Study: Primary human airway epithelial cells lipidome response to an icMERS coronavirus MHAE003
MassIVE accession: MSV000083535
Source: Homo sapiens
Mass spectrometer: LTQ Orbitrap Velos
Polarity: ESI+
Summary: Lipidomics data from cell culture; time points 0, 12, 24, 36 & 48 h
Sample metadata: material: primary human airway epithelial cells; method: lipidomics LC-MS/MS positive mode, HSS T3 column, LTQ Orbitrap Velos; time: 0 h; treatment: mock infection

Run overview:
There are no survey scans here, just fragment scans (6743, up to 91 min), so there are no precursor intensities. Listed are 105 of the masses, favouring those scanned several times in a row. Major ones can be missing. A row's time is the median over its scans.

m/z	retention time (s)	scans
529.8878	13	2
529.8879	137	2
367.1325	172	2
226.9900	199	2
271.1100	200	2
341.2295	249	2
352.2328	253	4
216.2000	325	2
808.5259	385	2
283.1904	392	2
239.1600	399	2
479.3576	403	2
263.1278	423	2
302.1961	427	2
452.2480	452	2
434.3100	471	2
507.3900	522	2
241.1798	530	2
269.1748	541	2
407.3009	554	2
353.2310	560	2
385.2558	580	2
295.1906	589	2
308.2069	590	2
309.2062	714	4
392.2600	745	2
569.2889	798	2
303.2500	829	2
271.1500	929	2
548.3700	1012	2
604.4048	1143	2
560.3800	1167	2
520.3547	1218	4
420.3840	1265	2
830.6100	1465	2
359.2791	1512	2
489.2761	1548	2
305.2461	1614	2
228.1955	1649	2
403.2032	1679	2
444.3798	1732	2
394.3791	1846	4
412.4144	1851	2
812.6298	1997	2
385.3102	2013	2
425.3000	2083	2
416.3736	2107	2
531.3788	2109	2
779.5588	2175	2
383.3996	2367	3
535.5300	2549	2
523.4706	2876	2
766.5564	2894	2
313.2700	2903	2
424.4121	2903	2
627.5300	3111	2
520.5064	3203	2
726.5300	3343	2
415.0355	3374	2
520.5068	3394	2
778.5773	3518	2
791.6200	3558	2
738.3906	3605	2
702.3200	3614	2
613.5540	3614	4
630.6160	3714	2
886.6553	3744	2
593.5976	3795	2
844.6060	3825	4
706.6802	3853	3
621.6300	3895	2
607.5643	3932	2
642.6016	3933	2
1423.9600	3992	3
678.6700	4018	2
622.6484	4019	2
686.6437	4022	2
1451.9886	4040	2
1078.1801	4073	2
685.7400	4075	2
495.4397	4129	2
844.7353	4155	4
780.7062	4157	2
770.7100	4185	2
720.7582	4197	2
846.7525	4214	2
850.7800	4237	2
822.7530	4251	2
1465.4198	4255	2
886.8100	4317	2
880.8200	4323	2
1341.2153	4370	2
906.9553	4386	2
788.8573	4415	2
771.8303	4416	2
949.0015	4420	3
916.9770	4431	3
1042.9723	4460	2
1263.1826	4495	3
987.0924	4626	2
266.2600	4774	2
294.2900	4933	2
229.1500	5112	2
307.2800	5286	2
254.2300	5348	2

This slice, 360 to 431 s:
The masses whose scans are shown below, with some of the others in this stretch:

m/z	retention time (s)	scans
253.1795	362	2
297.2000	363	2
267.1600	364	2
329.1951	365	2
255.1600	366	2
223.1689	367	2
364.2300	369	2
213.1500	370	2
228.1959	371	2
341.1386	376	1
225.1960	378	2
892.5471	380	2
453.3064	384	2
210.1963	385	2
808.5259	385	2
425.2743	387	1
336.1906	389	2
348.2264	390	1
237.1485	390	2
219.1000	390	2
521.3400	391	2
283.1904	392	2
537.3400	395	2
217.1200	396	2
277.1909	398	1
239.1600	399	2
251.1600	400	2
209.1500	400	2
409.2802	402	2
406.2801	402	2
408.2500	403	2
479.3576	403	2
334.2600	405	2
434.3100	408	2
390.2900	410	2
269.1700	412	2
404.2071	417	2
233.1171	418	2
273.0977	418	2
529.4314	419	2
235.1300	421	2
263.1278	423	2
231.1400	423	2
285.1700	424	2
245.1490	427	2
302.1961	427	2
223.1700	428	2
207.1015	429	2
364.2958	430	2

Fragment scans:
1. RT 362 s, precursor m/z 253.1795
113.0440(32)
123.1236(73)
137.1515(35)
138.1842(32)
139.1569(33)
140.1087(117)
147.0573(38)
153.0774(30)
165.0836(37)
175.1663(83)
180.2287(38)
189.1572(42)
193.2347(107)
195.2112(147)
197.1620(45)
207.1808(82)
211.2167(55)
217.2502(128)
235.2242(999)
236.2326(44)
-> The ion is C15H25O3+. This scan alone may not settle the call. Much of the strong signal is not assigned to this ion.

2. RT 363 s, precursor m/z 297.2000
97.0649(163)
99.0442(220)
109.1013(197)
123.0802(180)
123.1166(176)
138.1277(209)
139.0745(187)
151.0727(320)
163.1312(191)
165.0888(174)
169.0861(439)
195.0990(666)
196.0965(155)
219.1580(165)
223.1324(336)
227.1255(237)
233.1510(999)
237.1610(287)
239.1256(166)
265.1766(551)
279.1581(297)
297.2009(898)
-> Small ions: 138.1277 C9H16N+, 123.1166 C9H15+, 109.1013 C8H13+.

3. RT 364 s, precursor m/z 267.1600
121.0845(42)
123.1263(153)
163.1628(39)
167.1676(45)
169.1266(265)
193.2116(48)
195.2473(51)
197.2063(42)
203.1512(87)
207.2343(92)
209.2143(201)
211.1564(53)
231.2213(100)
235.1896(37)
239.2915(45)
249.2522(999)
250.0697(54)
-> The ion is C15H23O4+. This scan alone may not settle the call. Much of the strong signal is not assigned to this ion.

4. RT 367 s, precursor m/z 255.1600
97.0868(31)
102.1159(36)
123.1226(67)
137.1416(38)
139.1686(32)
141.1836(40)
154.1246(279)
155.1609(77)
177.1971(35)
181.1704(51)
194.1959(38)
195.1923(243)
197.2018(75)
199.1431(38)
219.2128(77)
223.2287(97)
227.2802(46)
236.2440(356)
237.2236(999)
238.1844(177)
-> Ion formula probably C14H23O4+. The call may need more than this one scan. Much of the strong signal is not assigned to this ion.

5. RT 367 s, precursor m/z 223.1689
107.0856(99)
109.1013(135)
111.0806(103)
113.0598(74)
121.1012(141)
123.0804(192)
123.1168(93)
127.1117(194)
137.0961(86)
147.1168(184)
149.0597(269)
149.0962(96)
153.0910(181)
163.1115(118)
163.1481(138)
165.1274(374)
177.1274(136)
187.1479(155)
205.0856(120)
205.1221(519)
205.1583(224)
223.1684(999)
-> Likely formula C14H22O2 ([M+H]+, ion C14H23O2+). Estimated probability 0.96.
Assigned peaks: 107.0856 C8H11+ | 109.1013 C8H13+ | 111.0806 C7H11O+ | 113.0598 C6H9O2+ | 121.1012 C9H13+ | 123.0804 C8H11O+ | 123.1168 C9H15+ | 127.1117 C8H15O+ loss of C6H8O | 137.0961 C9H13O+ loss of C5H10O | 147.1168 C11H15+ loss of C3H8O2 | 149.0962 C10H13O+ loss of C4H10O | 153.0910 C9H13O2+ loss of C5H10 | 163.1115 C11H15O+ loss of C3H8O | 163.1481 C12H19+ loss of C2H4O2 | 165.1274 C11H17O+ loss of C3H6O | 177.1274 C12H17O+ loss of C2H6O | 187.1479 C14H19+ loss of 2 H2O | 205.1583 C14H21O+ loss of H2O | 223.1684 C14H23O2+ precursor

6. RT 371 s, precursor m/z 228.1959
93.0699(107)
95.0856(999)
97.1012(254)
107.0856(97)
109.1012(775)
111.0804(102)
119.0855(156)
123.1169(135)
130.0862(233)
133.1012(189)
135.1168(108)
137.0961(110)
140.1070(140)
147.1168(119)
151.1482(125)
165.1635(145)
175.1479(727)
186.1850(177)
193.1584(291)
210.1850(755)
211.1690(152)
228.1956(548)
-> The ion is C13H26NO2+. Estimated probability 1.00. Likely class: Fatty Acyls.
Assigned peaks: 93.0699 C7H9+ | 95.0856 C7H11+ | 97.1012 C7H13+ | 107.0856 C8H11+ | 109.1012 C8H13+ | 111.0804 C7H11O+ | 119.0855 C9H11+ | 123.1169 C9H15+ | 130.0862 C6H12NO2+ loss of C7H14 | 133.1012 C10H13+ | 135.1168 C10H15+ | 140.1070 C8H14NO+ loss of C5H12O | 147.1168 C11H15+ | 151.1482 C11H19+ loss of C2H7NO2 | 165.1635 C12H21+ loss of CH5NO2 | 175.1479 C13H19+ loss of 2 H2O + NH3 | 186.1850 C11H24NO+ loss of C2H2O | 193.1584 C13H21O+ loss of H2O + NH3 | 210.1850 C13H24NO+ loss of H2O | 211.1690 C13H23O2+ loss of NH3 | 228.1956 C13H26NO2+ precursor

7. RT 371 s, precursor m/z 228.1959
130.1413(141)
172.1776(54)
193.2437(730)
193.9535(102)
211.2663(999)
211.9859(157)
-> Ion formula probably C13H26NO2+. Much of the strong signal is not assigned to this ion.

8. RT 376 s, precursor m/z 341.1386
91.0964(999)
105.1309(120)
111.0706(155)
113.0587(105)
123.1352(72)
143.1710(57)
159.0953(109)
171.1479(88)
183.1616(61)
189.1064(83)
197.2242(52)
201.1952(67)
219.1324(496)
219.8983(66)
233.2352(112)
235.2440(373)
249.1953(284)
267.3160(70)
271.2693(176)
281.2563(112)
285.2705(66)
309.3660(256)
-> Ion formula probably C20H21O5+. This scan alone may not settle the call. Much of the strong signal is not assigned to this ion.

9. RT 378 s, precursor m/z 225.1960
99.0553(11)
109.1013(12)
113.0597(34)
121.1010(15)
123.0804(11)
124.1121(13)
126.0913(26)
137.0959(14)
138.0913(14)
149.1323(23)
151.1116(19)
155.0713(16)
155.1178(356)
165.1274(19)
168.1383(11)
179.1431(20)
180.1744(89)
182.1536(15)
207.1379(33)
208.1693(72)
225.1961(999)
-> Likely formula C13H24N2O ([M+H]+, ion C13H25N2O+). Estimated probability 0.82.
Assigned peaks: 121.1010 C9H13+ | 126.0913 C7H12NO+ loss of C6H13N | 149.1323 C11H17+ loss of C2H8N2O | 151.1116 C10H15O+ loss of C3H10N2 | 155.1178 C8H15N2O+ loss of C5H10 | 165.1274 C11H17O+ loss of C2H8N2 | 179.1431 C12H19O+ loss of CH6N2 | 180.1744 C12H22N+ loss of CH3NO | 182.1536 C11H20NO+ loss of C2H5N | 208.1693 C13H22NO+ loss of NH3 | 225.1961 C13H25N2O+ precursor

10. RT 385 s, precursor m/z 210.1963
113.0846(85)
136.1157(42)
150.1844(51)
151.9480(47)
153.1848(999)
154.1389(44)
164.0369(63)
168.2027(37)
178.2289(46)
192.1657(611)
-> Ion formula probably C12H24N3+. This scan alone may not settle the call. Much of the strong signal is not assigned to this ion.

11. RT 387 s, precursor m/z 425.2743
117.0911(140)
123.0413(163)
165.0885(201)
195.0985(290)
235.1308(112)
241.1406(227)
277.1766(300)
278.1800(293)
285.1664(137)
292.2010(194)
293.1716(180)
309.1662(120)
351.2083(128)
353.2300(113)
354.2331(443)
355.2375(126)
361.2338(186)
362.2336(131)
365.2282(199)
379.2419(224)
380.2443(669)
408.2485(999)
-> Precursor loses NH3 to 408.2485.

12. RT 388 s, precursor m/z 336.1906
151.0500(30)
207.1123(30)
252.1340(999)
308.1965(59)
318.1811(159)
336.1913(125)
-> Level 4: C17H25N3O4 | [M+H]+.
Assigned peaks: 252.1340 C12H18N3O3+ loss of C5H8O | 308.1965 C16H26N3O3+ loss of CO | 318.1811 C17H24N3O3+ loss of H2O | 336.1913 C17H26N3O4+ precursor

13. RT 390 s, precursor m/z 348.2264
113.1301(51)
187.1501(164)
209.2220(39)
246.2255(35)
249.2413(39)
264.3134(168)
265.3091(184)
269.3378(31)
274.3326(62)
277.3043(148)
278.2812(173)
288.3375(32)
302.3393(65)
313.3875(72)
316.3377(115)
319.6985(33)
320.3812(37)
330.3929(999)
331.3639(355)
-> Ion formula probably C19H30N3O3+. This scan alone may not settle the call.

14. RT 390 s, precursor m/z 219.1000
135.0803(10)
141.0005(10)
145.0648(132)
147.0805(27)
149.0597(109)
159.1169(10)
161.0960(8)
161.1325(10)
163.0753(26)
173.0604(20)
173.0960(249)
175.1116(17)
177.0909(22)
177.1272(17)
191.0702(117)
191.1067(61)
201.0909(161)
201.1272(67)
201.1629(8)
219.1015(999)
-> The ion is C13H15O3+. Estimated probability 1.00.
Assigned peaks: 145.0648 C10H9O+ loss of C3H6O2 | 147.0805 C10H11O+ loss of C3H4O2 | 149.0597 C9H9O2+ loss of C4H6O | 163.0753 C10H11O2+ loss of C3H4O | 173.0604 C11H9O2+ loss of C2H6O | 173.0960 C12H13O+ loss of CH2O2 | 175.1116 C12H15O+ loss of CO2 | 177.0909 C11H13O2+ loss of C2H2O | 191.0702 C11H11O3+ loss of C2H4 | 191.1067 C12H15O2+ loss of CO | 201.0909 C13H13O2+ loss of H2O | 219.1015 C13H15O3+ precursor

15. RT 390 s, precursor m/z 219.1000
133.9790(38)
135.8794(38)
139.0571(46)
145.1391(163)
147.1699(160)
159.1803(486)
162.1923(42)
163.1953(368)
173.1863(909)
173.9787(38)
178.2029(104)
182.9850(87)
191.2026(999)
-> The ion is C13H15O3+. This scan alone may not settle the call. Much of the strong signal is not assigned to this ion.

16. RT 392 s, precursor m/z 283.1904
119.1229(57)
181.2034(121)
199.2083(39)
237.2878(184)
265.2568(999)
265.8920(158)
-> Ion formula probably C16H27O4+. This scan alone may not settle the call. Much of the strong signal is not assigned to this ion.

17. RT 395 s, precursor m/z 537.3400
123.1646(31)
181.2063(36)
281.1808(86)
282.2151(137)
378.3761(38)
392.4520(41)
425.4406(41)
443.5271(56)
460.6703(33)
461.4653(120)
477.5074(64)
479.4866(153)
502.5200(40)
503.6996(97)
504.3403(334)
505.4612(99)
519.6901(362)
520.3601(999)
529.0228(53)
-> Reads as siloxane background ion. This scan alone may not settle the call. Estimated probability 0.93.

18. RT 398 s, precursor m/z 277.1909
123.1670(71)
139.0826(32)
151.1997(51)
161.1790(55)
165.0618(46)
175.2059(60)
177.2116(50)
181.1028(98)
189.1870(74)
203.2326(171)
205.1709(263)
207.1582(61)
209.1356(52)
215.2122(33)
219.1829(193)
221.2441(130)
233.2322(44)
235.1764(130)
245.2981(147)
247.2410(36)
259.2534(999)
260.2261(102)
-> Ion formula probably C16H25N2O2+. This scan alone may not settle the call. Much of the strong signal is not assigned to this ion.

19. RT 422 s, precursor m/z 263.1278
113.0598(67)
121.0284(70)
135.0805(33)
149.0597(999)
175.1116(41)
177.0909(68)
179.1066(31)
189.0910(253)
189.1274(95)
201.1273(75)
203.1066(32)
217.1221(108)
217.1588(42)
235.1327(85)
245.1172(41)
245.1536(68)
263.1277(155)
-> The ion is C15H19O4+. Estimated probability 1.00.
Assigned peaks: 113.0598 C6H9O2+ | 121.0284 C7H5O2+ | 149.0597 C9H9O2+ | 175.1116 C12H15O+ loss of C3H4O3 | 177.0909 C11H13O2+ loss of C4H6O2 | 189.0910 C12H13O2+ loss of C3H6O2 | 189.1274 C13H17O+ loss of C2H2O3 | 201.1273 C14H17O+ loss of CH2O3 | 217.1221 C14H17O2+ loss of CH2O2 | 235.1327 C14H19O3+ loss of CO | 245.1172 C15H17O3+ loss of H2O | 263.1277 C15H19O4+ precursor

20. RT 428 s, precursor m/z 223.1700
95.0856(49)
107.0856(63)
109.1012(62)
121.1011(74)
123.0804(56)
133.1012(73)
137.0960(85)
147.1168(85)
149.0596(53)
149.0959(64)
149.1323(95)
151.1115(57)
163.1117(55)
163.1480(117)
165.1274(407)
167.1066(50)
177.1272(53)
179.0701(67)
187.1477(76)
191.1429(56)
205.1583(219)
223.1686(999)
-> Likely formula C14H22O2 ([M+H]+, ion C14H23O2+). Estimated probability 0.95.
Assigned peaks: 95.0856 C7H11+ | 107.0856 C8H11+ | 109.1012 C8H13+ | 121.1011 C9H13+ | 123.0804 C8H11O+ | 133.1012 C10H13+ loss of C4H10O2 | 137.0960 C9H13O+ loss of C5H10O | 147.1168 C11H15+ loss of C3H8O2 | 149.0959 C10H13O+ loss of C4H10O | 149.1323 C11H17+ loss of C3H6O2 | 151.1115 C10H15O+ loss of C4H8O | 163.1117 C11H15O+ loss of C3H8O | 163.1480 C12H19+ loss of C2H4O2 | 165.1274 C11H17O+ loss of C3H6O | 167.1066 C10H15O2+ loss of C4H8 | 177.1272 C12H17O+ loss of C2H6O | 187.1477 C14H19+ loss of 2 H2O | 191.1429 C13H19O+ loss of CH4O | 205.1583 C14H21O+ loss of H2O | 223.1686 C14H23O2+ precursor

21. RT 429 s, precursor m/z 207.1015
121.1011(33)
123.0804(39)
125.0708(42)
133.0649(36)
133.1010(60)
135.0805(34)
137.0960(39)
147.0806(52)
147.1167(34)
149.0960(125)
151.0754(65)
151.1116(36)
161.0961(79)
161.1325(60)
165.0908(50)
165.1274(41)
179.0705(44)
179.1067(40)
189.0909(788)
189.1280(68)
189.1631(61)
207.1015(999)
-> The ion is C12H15O3+. Estimated probability 1.00.
Assigned peaks: 121.1011 C9H13+ loss of C3H2O3 | 123.0804 C8H11O+ loss of C4H4O2 | 133.0649 C9H9O+ loss of C3H6O2 | 133.1010 C10H13+ loss of C2H2O3 | 135.0805 C9H11O+ loss of C3H4O2 | 137.0960 C9H13O+ loss of C3H2O2 | 147.0806 C10H11O+ loss of C2H4O2 | 149.0960 C10H13O+ loss of C2H2O2 | 151.0754 C9H11O2+ loss of C3H4O | 151.1116 C10H15O+ loss of C2O2 | 161.0961 C11H13O+ loss of CH2O2 | 165.0908 C10H13O2+ loss of C2H2O | 179.0705 C10H11O3+ loss of C2H4 | 179.1067 C11H15O2+ loss of CO | 189.0909 C12H13O2+ loss of H2O | 207.1015 C12H15O3+ precursor

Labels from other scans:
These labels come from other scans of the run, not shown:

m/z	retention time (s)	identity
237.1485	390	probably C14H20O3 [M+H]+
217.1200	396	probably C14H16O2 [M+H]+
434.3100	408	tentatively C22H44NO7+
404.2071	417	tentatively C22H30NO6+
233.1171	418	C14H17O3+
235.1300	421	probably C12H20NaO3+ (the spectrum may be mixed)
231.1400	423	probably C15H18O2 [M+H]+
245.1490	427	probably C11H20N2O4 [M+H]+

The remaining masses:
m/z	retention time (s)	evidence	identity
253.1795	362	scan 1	probably C15H25O3+ (the spectrum may be mixed)
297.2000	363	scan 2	unassigned
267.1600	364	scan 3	probably C15H23O4+ (the spectrum may be mixed)
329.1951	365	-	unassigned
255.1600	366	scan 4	tentatively C14H23O4+ (the spectrum may be mixed)
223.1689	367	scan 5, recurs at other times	probably C14H22O2 [M+H]+ (perhaps background, or a peak's tail)
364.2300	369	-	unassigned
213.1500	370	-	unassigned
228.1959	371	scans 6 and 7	C13H26NO2+
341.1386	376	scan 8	tentatively C20H21O5+ (the spectrum may be mixed)
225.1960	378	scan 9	probably C13H24N2O [M+H]+
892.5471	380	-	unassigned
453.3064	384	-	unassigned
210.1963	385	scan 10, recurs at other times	tentatively C12H24N3+ (the spectrum may be mixed) (perhaps background, or a peak's tail)
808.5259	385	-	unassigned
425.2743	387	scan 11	unassigned
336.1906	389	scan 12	probably C17H25N3O4 [M+H]+
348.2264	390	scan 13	tentatively C19H30N3O3+
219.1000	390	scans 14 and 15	C13H15O3+
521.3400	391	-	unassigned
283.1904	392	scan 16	tentatively C16H27O4+ (the spectrum may be mixed)
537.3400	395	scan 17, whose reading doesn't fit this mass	unassigned
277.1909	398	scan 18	tentatively C16H25N2O2+ (the spectrum may be mixed)
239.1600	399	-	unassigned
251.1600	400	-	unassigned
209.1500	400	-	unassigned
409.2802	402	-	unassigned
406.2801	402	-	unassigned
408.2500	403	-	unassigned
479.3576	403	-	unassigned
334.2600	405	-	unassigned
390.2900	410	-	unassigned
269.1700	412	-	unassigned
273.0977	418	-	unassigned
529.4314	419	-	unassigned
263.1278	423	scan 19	C15H19O4+
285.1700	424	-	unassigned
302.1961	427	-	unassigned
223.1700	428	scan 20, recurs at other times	probably C14H22O2 [M+H]+ (perhaps background, or a peak's tail)
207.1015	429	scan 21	C12H15O3+
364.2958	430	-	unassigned